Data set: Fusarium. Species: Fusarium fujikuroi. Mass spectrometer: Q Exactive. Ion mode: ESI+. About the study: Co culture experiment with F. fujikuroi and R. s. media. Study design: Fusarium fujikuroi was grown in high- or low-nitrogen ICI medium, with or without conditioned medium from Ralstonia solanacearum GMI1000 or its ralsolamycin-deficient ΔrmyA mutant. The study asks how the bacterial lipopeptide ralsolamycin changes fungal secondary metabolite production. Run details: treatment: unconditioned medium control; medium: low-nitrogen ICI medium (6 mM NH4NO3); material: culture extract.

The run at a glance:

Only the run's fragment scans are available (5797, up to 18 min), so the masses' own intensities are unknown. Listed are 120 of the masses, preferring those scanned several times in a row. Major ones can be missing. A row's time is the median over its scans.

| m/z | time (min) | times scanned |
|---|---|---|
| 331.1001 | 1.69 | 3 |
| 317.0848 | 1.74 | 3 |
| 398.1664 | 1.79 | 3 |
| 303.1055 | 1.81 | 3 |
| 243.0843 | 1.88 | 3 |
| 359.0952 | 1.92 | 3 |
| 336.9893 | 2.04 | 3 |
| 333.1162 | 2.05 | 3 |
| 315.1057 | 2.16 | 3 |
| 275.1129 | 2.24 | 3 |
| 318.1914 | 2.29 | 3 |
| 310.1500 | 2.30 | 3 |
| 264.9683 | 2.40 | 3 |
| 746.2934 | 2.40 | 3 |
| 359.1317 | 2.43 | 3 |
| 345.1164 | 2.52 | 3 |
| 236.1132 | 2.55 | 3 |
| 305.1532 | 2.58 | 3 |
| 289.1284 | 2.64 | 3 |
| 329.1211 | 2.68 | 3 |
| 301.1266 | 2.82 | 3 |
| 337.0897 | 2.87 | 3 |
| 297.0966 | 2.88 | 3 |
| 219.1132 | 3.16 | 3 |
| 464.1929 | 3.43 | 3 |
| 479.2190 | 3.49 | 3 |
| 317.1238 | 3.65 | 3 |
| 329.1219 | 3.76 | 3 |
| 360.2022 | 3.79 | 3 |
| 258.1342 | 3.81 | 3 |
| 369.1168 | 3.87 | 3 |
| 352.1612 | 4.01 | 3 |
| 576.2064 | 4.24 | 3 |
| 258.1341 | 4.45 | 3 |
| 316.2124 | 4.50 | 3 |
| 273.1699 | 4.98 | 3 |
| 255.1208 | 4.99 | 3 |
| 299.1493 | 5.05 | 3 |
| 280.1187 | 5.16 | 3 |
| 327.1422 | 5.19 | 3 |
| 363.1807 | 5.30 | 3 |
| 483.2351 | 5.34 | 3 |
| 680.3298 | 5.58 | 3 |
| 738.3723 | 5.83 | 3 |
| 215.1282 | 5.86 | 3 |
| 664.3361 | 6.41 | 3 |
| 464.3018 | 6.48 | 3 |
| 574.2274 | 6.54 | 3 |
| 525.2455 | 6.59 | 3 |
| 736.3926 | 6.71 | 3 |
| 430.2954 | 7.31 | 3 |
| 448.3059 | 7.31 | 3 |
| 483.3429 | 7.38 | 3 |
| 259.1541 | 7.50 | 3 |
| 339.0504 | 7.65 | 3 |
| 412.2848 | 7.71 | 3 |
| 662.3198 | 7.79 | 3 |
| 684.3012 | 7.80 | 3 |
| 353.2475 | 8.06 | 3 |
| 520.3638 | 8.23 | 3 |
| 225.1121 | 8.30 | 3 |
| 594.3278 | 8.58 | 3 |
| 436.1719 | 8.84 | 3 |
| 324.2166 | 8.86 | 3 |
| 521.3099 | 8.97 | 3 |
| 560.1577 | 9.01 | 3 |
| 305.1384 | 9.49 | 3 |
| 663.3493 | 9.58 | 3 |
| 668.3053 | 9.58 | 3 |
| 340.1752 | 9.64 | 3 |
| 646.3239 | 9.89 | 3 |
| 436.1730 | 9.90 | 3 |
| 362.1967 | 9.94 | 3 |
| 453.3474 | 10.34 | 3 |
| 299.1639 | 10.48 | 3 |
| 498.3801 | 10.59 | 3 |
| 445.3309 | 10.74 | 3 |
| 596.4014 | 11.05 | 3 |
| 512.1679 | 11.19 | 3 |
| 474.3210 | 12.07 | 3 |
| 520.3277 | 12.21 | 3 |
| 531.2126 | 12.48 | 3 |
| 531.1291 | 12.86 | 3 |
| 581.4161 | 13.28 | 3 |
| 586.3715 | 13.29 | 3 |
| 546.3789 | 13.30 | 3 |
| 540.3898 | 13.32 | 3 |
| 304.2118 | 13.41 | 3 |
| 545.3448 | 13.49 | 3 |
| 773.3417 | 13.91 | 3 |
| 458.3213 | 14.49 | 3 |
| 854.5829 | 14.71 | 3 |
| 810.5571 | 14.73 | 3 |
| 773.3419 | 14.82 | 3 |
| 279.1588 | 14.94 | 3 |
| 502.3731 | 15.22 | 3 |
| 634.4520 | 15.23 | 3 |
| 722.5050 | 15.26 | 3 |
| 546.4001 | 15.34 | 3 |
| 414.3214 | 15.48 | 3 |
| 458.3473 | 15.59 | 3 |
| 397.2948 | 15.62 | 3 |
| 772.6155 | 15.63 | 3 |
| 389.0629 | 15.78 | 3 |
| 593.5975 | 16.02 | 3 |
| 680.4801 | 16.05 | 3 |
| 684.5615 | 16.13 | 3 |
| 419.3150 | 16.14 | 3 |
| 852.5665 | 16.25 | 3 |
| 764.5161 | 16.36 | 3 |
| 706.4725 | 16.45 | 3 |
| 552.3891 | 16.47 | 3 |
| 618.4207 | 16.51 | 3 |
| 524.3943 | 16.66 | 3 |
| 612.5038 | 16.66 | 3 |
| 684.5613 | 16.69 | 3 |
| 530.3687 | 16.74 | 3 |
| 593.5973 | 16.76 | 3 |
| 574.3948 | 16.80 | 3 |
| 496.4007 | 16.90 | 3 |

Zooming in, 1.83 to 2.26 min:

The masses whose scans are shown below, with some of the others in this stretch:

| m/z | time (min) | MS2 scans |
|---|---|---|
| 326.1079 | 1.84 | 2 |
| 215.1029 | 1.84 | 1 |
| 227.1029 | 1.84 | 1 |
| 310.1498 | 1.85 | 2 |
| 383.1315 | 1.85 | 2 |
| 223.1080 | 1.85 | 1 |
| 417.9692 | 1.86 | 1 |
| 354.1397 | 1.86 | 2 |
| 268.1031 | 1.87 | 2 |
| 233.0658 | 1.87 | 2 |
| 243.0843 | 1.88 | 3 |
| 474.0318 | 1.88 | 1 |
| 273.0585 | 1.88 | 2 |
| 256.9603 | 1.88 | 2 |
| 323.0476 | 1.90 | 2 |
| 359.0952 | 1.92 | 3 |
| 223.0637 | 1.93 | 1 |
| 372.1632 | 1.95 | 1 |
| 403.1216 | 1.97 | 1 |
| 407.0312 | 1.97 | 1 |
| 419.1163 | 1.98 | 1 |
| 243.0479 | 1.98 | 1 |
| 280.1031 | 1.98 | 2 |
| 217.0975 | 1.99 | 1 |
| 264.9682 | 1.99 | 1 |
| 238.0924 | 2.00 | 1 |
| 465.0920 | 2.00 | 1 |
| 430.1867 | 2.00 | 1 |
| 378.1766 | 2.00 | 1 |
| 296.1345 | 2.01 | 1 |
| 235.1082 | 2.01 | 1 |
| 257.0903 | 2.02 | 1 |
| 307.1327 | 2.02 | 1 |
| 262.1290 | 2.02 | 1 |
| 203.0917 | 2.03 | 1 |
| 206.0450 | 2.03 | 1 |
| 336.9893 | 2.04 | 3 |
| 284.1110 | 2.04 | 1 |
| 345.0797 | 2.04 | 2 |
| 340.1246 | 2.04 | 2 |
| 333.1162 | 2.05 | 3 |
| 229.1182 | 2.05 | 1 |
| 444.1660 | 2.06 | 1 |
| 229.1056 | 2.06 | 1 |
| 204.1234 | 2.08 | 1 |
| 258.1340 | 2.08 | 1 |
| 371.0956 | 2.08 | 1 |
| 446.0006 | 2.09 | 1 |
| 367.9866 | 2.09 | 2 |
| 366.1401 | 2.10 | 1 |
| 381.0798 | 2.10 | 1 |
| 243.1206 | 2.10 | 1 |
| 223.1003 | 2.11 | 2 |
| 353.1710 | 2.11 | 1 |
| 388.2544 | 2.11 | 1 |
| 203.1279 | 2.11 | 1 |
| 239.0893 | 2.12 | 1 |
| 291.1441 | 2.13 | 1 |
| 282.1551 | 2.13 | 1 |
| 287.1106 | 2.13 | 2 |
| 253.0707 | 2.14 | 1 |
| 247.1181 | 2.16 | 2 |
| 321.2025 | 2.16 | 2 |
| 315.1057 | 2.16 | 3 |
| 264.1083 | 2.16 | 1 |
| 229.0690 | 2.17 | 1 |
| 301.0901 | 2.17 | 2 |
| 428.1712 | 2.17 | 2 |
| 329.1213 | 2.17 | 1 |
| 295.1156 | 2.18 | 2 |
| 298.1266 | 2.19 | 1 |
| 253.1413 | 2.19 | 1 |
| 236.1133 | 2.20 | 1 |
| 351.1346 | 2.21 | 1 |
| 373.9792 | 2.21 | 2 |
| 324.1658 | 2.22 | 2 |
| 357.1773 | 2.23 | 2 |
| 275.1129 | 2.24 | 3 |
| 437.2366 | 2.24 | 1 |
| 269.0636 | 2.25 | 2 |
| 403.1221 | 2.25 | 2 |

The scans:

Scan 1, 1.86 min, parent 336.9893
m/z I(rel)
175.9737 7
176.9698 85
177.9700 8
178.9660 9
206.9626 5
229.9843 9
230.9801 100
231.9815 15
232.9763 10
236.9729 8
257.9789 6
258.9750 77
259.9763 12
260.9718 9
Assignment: Reads as inorganic or metal-containing ion. (p = 0.80)

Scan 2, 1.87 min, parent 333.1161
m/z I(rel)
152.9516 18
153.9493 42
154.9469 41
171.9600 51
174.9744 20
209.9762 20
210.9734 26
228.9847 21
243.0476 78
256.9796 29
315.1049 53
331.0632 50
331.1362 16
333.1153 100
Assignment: Best ion formula, uncertain: C12H22NaO9+. A better scan would help confirm this.

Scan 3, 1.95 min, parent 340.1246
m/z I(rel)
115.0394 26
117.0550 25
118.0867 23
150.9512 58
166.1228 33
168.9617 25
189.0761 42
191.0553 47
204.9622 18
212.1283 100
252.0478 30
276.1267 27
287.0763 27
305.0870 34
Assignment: Best ion formula, uncertain: C12H22NO10+. A better scan would help confirm this. (p = 0.86).
Fragment ions:
- 115.0394 C5H7O3+
- 117.0550 C5H9O3+
- 166.1228 C10H16NO+
- 189.0761 C8H13O5+
- 191.0553 C7H11O6+
- 287.0763 C12H15O8+ loss of 2 H2O + NH3
- 305.0870 C12H17O9+ loss of H2O + NH3

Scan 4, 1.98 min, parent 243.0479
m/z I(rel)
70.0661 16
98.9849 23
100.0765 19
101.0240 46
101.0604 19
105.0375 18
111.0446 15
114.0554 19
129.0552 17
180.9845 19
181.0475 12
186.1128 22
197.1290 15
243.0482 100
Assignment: Low-mass fragments fit 101.0604 C5H9O2+, 101.0240 C4H5O3+. No formula scored well. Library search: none.

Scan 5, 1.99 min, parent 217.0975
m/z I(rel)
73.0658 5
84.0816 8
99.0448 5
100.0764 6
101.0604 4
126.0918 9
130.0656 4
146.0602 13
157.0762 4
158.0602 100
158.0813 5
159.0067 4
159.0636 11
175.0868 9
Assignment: Composition C12H13N2O2+; not identified further. (p = 1.00).
Candidates, with the chance of each:
- Bacilsubteramide A, CC(=O)NCCC1(O)C(=O)Nc2ccccc21 as [M+H-H2O]+, p=17%
- CC(=O)NCC=C1C(=O)Nc2ccccc21 as [M+H]+ (in silico), p=3%
- something else, p=80%
Fragment ions:
- 73.0658 C4H9O+
- 99.0448 C5H7O2+
- 101.0604 C5H9O2+
- 130.0656 C9H8N+ loss of C3H5NO2
- 146.0602 C9H8NO+ loss of C3H5NO
- 158.0602 C10H8NO+ loss of C2H5NO
- 175.0868 C10H11N2O+ loss of C2H2O

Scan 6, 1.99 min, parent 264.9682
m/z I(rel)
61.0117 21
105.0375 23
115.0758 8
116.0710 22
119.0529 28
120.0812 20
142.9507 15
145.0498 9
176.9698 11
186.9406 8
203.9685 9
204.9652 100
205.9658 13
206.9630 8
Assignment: No formula scored well. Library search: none.

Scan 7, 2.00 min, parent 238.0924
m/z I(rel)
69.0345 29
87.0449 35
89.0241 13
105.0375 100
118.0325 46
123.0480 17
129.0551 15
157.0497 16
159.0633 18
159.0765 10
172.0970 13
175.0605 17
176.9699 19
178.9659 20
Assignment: Low-mass fragments fit 159.0765 C6H11N2O3+, 89.0241 C3H5O3+, 87.0449 C4H7O2+, 69.0345 C4H5O+. Ranked ion formulas (unconfirmed): C9H20NO2S2+ 0.34. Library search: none.

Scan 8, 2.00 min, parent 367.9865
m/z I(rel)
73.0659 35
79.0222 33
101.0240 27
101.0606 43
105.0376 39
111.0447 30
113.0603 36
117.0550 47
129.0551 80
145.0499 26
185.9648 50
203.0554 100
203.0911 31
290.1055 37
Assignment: Low-mass fragments fit 117.0550 C5H9O3+, 113.0603 C6H9O2+, 111.0447 C6H7O2+, 101.0606 C5H9O2+, 101.0240 C4H5O3+, 73.0659 C4H9O+. Ranked ion formulas (unconfirmed): C12H11NNaO7S2+ 0.24; C9H12N3O7P2S+ 0.19. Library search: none.

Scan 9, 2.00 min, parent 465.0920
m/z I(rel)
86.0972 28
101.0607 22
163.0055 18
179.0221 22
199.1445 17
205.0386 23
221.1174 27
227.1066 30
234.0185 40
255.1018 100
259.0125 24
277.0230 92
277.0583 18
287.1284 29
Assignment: Low-mass fragments fit 101.0607 C5H9O2+, 86.0972 C5H12N+. No formula scored well. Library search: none.

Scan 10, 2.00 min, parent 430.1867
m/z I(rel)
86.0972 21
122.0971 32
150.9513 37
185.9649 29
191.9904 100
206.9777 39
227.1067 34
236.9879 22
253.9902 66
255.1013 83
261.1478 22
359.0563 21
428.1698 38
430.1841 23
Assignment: Losses from the precursor: C8H13NO5 to 227.1067. Low-mass fragments fit 122.0971 C8H12N+, 86.0972 C5H12N+. No formula scored well. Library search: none.

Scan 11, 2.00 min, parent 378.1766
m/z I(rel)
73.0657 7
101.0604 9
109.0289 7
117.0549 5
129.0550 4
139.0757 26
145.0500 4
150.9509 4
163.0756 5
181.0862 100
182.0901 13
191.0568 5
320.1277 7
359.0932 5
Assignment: Ion C16H28NO9+, likely [M+NH4]+ of C16H24O9; structure open. (p = 0.77).
Fragment ions:
- 73.0657 C4H9O+
- 101.0604 C5H9O2+
- 109.0289 C6H5O2+
- 117.0549 C5H9O3+
- 139.0757 C8H11O2+
- 163.0756 C10H11O2+
- 181.0862 C10H13O3+
- 191.0568 C7H11O6+

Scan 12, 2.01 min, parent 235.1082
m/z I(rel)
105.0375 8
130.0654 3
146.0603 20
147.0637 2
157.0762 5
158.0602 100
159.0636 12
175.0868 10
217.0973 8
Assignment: [M+H]+ of C12H14N2O3; best candidate, uncertain: Bacilsubteramide A, CC(=O)NCCC1(O)C(=O)Nc2ccccc21. (p = 0.69).
Candidates for C12H14N2O3 [M+H]+, with the chance of each:
- Bacilsubteramide A, CC(=O)NCCC1(O)C(=O)Nc2ccccc21, p=69%
- something else, p=31%
Fragment ions:
- 146.0603 C9H8NO+ loss of C3H7NO2
- 157.0762 C10H9N2+ loss of C2H6O3
- 158.0602 C10H8NO+ loss of C2H7NO2
- 175.0868 C10H11N2O+ loss of C2H4O2
- 217.0973 C12H13N2O2+ loss of H2O

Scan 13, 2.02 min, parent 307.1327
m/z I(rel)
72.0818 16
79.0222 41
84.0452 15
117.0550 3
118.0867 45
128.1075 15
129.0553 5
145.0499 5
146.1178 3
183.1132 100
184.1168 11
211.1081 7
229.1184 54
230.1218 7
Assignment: Low-mass fragments fit 118.0867 C5H12NO2+, 84.0452 C4H6NO+, 72.0818 C4H10N+. Ranked ion formulas (unconfirmed): C12H23N2O5S+ 0.18. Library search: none.

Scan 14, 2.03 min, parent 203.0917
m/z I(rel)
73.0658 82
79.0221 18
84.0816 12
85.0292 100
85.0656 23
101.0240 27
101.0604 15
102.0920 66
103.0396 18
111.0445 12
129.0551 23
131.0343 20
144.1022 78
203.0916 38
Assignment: Low-mass fragments fit 103.0396 C4H7O3+, 101.0604 C5H9O2+, 101.0240 C4H5O3+, 85.0656 C5H9O+, 85.0292 C4H5O2+, 84.0816 C5H10N+, 73.0658 C4H9O+. No formula scored well. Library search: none.

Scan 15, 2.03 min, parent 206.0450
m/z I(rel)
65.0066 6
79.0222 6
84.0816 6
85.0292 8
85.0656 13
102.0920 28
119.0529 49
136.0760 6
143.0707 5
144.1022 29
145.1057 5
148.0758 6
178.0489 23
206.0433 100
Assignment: Low-mass fragments fit 85.0292 C4H5O2+. No formula scored well. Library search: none.

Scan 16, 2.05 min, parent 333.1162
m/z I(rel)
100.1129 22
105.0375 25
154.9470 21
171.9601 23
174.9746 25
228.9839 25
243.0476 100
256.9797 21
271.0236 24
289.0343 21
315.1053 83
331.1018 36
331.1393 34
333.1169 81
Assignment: Best ion formula, uncertain: C14H21O9+. A better scan would help confirm this.

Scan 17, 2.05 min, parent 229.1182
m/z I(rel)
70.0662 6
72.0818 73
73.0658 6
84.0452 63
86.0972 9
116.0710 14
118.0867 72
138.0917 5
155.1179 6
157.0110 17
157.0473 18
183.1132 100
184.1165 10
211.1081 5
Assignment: Composition C10H17N2O4+; not identified further. (p = 1.00). Class: Carboxylic acids and derivatives.
Fragment ions:
- 70.0662 C4H8N+
- 72.0818 C4H10N+
- 73.0658 C4H9O+
- 84.0452 C4H6NO+
- 86.0972 C5H12N+
- 116.0710 C5H10NO2+
- 118.0867 C5H12NO2+
- 138.0917 C8H12NO+ loss of C2H5NO3
- 155.1179 C8H15N2O+ loss of C2H2O3
- 183.1132 C9H15N2O2+ loss of CH2O2
- 211.1081 C10H15N2O3+ loss of H2O

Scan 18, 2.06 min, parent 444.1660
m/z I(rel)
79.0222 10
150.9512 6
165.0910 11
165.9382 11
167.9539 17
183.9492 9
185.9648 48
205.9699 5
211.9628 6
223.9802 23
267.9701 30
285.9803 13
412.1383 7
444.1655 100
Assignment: No formula scored well. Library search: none.

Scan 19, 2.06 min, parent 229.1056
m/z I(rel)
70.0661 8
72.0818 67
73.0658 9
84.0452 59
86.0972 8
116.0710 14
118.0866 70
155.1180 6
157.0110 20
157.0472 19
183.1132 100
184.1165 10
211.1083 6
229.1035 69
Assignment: Low-mass fragments fit 118.0866 C5H12NO2+, 86.0972 C5H12N+, 84.0452 C4H6NO+, 73.0658 C4H9O+, 72.0818 C4H10N+, 70.0661 C4H8N+. No formula scored well. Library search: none.

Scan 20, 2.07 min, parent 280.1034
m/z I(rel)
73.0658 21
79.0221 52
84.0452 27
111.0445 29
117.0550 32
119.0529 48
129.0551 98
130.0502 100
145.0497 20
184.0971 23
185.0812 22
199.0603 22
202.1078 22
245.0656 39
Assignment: Best ion formula, uncertain: C10H18NO8+. A better scan would help confirm this. (p = 0.78).
Fragment ions:
- 73.0658 C4H9O+
- 111.0445 C6H7O2+
- 117.0550 C5H9O3+
- 129.0551 C6H9O3+
- 145.0497 C6H9O4+
- 184.0971 C9H14NO3+ loss of CH4O5
- 185.0812 C9H13O4+ loss of CH5NO4
- 199.0603 C9H11O5+
- 202.1078 C9H16NO4+ loss of CH2O4
- 245.0656 C10H13O7+ loss of H2O + NH3

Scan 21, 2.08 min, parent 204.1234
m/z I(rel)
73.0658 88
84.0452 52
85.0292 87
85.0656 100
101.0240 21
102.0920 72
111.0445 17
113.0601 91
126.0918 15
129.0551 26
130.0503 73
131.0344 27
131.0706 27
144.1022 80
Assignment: Best ion formula, uncertain: C9H18NO4+. A better scan would help confirm this. (p = 0.87).
Fragment ions:
- 73.0658 C4H9O+
- 84.0452 C4H6NO+
- 85.0292 C4H5O2+
- 85.0656 C5H9O+
- 101.0240 C4H5O3+
- 102.0920 C5H12NO+
- 111.0445 C6H7O2+
- 113.0601 C6H9O2+ loss of C3H9NO2
- 126.0918 C7H12NO+ loss of C2H6O3
- 129.0551 C6H9O3+ loss of C3H9NO
- 130.0503 C5H8NO3+ loss of C4H10O
- 131.0344 C5H7O4+ loss of C4H11N
- 131.0706 C6H11O3+ loss of C3H7NO
- 144.1022 C7H14NO2+ loss of C2H4O2

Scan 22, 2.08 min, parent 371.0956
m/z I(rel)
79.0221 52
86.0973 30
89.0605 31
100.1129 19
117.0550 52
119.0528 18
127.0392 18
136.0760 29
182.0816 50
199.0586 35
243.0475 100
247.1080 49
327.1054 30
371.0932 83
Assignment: Losses from the precursor: CO2 to 327.1054. Low-mass fragments fit 117.0550 C5H9O3+, 100.1129 C6H14N+, 89.0605 C4H9O2+, 86.0973 C5H12N+. No formula scored well. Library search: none.

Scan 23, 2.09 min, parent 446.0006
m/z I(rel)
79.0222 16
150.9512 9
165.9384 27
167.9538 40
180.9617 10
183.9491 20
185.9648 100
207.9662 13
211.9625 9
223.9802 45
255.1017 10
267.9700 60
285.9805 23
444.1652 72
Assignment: Reads as inorganic or metal-containing ion. (p = 0.80)

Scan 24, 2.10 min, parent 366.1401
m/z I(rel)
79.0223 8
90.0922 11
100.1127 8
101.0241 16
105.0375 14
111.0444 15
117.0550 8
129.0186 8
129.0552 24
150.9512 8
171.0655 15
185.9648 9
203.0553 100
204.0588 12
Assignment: Best ion formula, uncertain: C14H24NO10+. This ion alone may not settle the call. (p = 0.66).
Fragment ions:
- 90.0922 C4H12NO+
- 100.1127 C6H14N+
- 101.0241 C4H5O3+
- 111.0444 C6H7O2+
- 117.0550 C5H9O3+
- 129.0186 C5H5O4+
- 129.0552 C6H9O3+
- 171.0655 C8H11O4+
- 203.0553 C8H11O6+

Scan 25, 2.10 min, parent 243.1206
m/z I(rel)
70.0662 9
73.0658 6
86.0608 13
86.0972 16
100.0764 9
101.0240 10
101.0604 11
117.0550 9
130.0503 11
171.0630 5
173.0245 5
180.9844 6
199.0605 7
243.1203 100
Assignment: Low-mass fragments fit 117.0550 C5H9O3+, 101.0604 C5H9O2+, 100.0764 C5H10NO+, 86.0972 C5H12N+, 86.0608 C4H8NO+, 73.0658 C4H9O+. No formula scored well. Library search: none.

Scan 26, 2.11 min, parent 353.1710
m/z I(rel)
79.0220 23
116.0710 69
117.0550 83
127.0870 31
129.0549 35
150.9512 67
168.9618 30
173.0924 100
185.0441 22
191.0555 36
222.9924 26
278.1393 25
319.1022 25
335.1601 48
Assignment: Losses from the precursor: C2H5NO2 to 278.1393. Ranked ion formulas (unconfirmed): C17H25N2O6+ 0.61. The first would be C17H24N2O6 as [M+H]+. Under C17H25N2O6+: assigned product ions: 335.1601 C17H23N2O5+, 278.1393 C15H20NO4+, 191.0555 C7H11O6+, 185.0441 C8H9O5+, 173.0924 C7H13N2O3+, 129.0549 C6H9O3+, 127.0870 C6H11N2O+, 117.0550 C5H9O3+, 116.0710 C5H10NO2+. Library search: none.

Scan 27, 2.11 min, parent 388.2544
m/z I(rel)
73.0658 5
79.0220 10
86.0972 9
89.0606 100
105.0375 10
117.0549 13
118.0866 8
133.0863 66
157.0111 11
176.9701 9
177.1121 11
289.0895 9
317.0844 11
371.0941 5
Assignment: Likely Octaethylene glycol, OCCOCCOCCOCCOCCOCCOCCOCCO (C16H34O9, [M+NH4]+). (p = 0.83).
Candidates for C16H34O9 [M+NH4]+, with the chance of each:
- Octaethylene glycol, OCCOCCOCCOCCOCCOCCOCCOCCO, p=83%
- something else, p=17%
Fragment ions:
- 73.0658 C4H9O+
- 89.0606 C4H9O2+ from *CCOCCO
- 117.0549 C5H9O3+
- 133.0863 C6H13O3+ from *CCOCCOCCO
- 177.1121 C8H17O4+ from *CCOCCOCCOCCO

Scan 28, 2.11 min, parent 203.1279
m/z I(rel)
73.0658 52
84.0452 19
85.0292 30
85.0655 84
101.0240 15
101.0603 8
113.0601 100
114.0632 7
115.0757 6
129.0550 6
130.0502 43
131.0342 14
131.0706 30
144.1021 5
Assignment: Best ion formula, uncertain: C10H19O4+. (p = 0.79).
Fragment ions:
- 73.0658 C4H9O+
- 85.0292 C4H5O2+
- 85.0655 C5H9O+
- 101.0240 C4H5O3+
- 101.0603 C5H9O2+
- 113.0601 C6H9O2+ loss of C4H10O2
- 115.0757 C6H11O2+ loss of C4H8O2
- 129.0550 C6H9O3+ loss of C4H10O
- 131.0342 C5H7O4+ loss of C5H12
- 131.0706 C6H11O3+ loss of C4H8O

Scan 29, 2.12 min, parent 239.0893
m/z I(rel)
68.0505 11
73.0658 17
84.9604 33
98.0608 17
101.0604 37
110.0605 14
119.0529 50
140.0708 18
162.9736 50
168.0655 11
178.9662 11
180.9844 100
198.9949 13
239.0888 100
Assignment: Low-mass fragments fit 101.0604 C5H9O2+, 98.0608 C5H8NO+, 73.0658 C4H9O+, 68.0505 C4H6N+. No formula scored well. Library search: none.

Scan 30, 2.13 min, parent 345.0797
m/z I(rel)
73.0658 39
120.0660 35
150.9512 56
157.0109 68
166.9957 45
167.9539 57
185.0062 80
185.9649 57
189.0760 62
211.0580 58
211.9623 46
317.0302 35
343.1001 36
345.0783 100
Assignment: Low-mass fragments fit 120.0660 C4H10NO3+, 73.0658 C4H9O+. No formula scored well. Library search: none.

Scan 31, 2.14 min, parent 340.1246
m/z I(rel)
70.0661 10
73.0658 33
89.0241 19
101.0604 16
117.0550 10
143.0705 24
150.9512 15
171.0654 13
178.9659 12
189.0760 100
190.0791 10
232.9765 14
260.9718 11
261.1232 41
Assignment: Low-mass fragments fit 117.0550 C5H9O3+, 101.0604 C5H9O2+, 89.0241 C3H5O3+, 73.0658 C4H9O+, 70.0661 C4H8N+. Ranked ion formulas (unconfirmed): C13H26NO5S2+ 0.12. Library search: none.

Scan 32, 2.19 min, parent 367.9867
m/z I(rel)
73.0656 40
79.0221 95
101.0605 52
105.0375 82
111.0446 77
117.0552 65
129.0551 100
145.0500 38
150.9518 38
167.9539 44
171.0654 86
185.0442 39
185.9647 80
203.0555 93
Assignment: Low-mass fragments fit 117.0552 C5H9O3+, 101.0605 C5H9O2+, 73.0656 C4H9O+. Ranked ion formulas (unconfirmed): C9H12N3O7P2S+ 0.12. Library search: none.

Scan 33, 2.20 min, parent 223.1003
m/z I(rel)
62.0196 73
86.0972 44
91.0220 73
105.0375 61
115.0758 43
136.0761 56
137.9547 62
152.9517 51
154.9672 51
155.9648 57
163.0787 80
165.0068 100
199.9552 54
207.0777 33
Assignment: Best ion formula, uncertain: C8H16NO6+. What was isolated is the M+1 isotope of that ion.

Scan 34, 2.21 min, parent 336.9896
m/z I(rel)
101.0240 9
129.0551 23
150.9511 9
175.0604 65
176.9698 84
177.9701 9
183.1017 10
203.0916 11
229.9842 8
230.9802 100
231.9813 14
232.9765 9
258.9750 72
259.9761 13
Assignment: Reads as inorganic or metal-containing ion. A better scan would help confirm this. (p = 0.75)

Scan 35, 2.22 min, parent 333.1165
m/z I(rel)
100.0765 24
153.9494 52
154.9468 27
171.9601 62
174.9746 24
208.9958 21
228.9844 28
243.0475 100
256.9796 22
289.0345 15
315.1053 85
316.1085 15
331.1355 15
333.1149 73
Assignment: Low-mass fragments fit 100.0765 C5H10NO+. No formula scored well. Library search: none.

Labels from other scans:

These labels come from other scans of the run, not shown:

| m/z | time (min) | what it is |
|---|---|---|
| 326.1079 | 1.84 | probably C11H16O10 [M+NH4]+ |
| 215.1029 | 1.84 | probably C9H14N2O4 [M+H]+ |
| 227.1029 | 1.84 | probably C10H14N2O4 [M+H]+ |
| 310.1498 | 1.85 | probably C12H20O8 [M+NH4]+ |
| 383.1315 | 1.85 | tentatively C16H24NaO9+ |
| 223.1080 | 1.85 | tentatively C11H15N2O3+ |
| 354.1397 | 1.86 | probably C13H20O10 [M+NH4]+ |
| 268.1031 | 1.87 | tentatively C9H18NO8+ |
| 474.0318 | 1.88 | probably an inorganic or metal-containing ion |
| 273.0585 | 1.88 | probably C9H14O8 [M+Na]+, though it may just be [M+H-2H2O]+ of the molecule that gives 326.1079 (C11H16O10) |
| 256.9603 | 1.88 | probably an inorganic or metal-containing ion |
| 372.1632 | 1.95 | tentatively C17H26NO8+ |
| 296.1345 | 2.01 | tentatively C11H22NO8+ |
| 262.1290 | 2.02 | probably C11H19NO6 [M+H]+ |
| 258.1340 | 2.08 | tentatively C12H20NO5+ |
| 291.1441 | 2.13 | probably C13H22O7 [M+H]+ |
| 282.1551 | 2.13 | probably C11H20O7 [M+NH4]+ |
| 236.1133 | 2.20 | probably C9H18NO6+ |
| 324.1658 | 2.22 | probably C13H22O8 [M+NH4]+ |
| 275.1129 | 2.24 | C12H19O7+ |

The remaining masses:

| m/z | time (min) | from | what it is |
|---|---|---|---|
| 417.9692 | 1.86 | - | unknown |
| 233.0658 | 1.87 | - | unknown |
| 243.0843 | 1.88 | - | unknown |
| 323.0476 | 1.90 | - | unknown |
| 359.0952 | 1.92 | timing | probably [M+Na]+ of the molecule that gives 354.1397 (C13H20O10) |
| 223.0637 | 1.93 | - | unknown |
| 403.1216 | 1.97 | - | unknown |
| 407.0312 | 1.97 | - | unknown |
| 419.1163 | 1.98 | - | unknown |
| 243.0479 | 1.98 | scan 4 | unknown |
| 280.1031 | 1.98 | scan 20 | tentatively C10H18NO8+ |
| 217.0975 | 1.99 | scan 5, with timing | probably [M+H-H2O]+ of the molecule that gives 235.1082 (tentatively Bacilsubteramide A) |
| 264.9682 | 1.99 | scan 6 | unknown |
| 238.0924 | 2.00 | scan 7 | unknown |
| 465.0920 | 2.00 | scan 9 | unknown |
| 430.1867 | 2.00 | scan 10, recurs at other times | unknown (perhaps background, or a peak's tail) |
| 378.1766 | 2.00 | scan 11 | probably C16H24O9 [M+NH4]+ |
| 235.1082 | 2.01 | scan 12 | tentatively Bacilsubteramide A, C12H14N2O3 [M+H]+ |
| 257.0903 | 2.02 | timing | probably [M+Na]+ of the molecule that gives 235.1082 (tentatively Bacilsubteramide A) |
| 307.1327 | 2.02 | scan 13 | unknown |
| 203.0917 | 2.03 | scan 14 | unknown |
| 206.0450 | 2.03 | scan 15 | unknown |
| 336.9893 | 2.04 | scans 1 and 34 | probably an inorganic or metal-containing ion |
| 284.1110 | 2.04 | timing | probably [M+Na]+ of the molecule that gives 262.1290 (C11H19NO6) |
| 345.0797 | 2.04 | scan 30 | unknown |
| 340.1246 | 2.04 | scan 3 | tentatively C12H22NO10+ |
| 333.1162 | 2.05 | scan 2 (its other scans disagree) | tentatively C12H22NaO9+ |
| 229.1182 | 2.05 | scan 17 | C10H17N2O4+ |
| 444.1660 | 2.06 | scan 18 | unknown |
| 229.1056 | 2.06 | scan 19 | unknown |
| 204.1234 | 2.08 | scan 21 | tentatively C9H18NO4+ |
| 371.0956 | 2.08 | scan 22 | unknown |
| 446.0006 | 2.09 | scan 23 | probably an inorganic or metal-containing ion |
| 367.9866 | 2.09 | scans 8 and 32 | unknown |
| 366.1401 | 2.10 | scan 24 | tentatively C14H24NO10+ |
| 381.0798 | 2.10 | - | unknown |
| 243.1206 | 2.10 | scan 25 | unknown |
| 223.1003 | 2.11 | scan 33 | perhaps an isotope peak of C8H16NO6+ |
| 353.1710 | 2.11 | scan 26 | unknown |
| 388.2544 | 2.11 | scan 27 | likely Octaethylene glycol, C16H34O9 [M+NH4]+, usually a lab contaminant |
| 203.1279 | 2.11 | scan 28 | tentatively C10H19O4+ |
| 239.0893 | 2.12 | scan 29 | unknown |
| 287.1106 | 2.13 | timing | probably [M+Na]+ of the molecule that gives 282.1551 (C11H20O7) |
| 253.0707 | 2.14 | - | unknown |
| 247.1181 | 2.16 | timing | probably [M+H-H2O]+ of the molecule that gives 282.1551 (C11H20O7) |
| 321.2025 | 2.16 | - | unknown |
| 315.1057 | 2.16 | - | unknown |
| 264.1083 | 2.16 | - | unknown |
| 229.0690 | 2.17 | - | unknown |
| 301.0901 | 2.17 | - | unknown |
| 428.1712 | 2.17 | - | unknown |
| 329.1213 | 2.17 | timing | probably [M+Na]+ of the molecule that gives 324.1658 (C13H22O8) |
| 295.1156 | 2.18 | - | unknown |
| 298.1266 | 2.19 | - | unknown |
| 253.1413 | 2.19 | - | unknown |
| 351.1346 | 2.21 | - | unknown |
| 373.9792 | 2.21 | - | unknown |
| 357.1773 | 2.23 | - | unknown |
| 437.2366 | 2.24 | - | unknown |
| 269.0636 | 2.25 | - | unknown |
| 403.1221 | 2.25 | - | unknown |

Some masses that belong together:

- At 1.86 min, 2 masses probably come from one molecule, C13H20O10: 354.1397 [M+NH4]+ and 359.0952 [M+Na]+.
- At 2.01 min, 3 masses probably come from one molecule, tentatively Bacilsubteramide A (C12H14N2O3): 235.1082 [M+H]+, 257.0903 [M+Na]+ and 217.0975 [M+H-H2O]+.
- At 2.02 min, 2 masses probably come from one molecule, C11H19NO6: 262.1290 [M+H]+ and 284.1110 [M+Na]+.
- At 2.13 min, 3 masses probably come from one molecule, C11H20O7: 282.1551 [M+NH4]+, 287.1106 [M+Na]+ and 247.1181 [M+H-H2O]+.
- At 2.22 min, 2 masses probably come from one molecule, C13H22O8: 324.1658 [M+NH4]+ and 329.1213 [M+Na]+.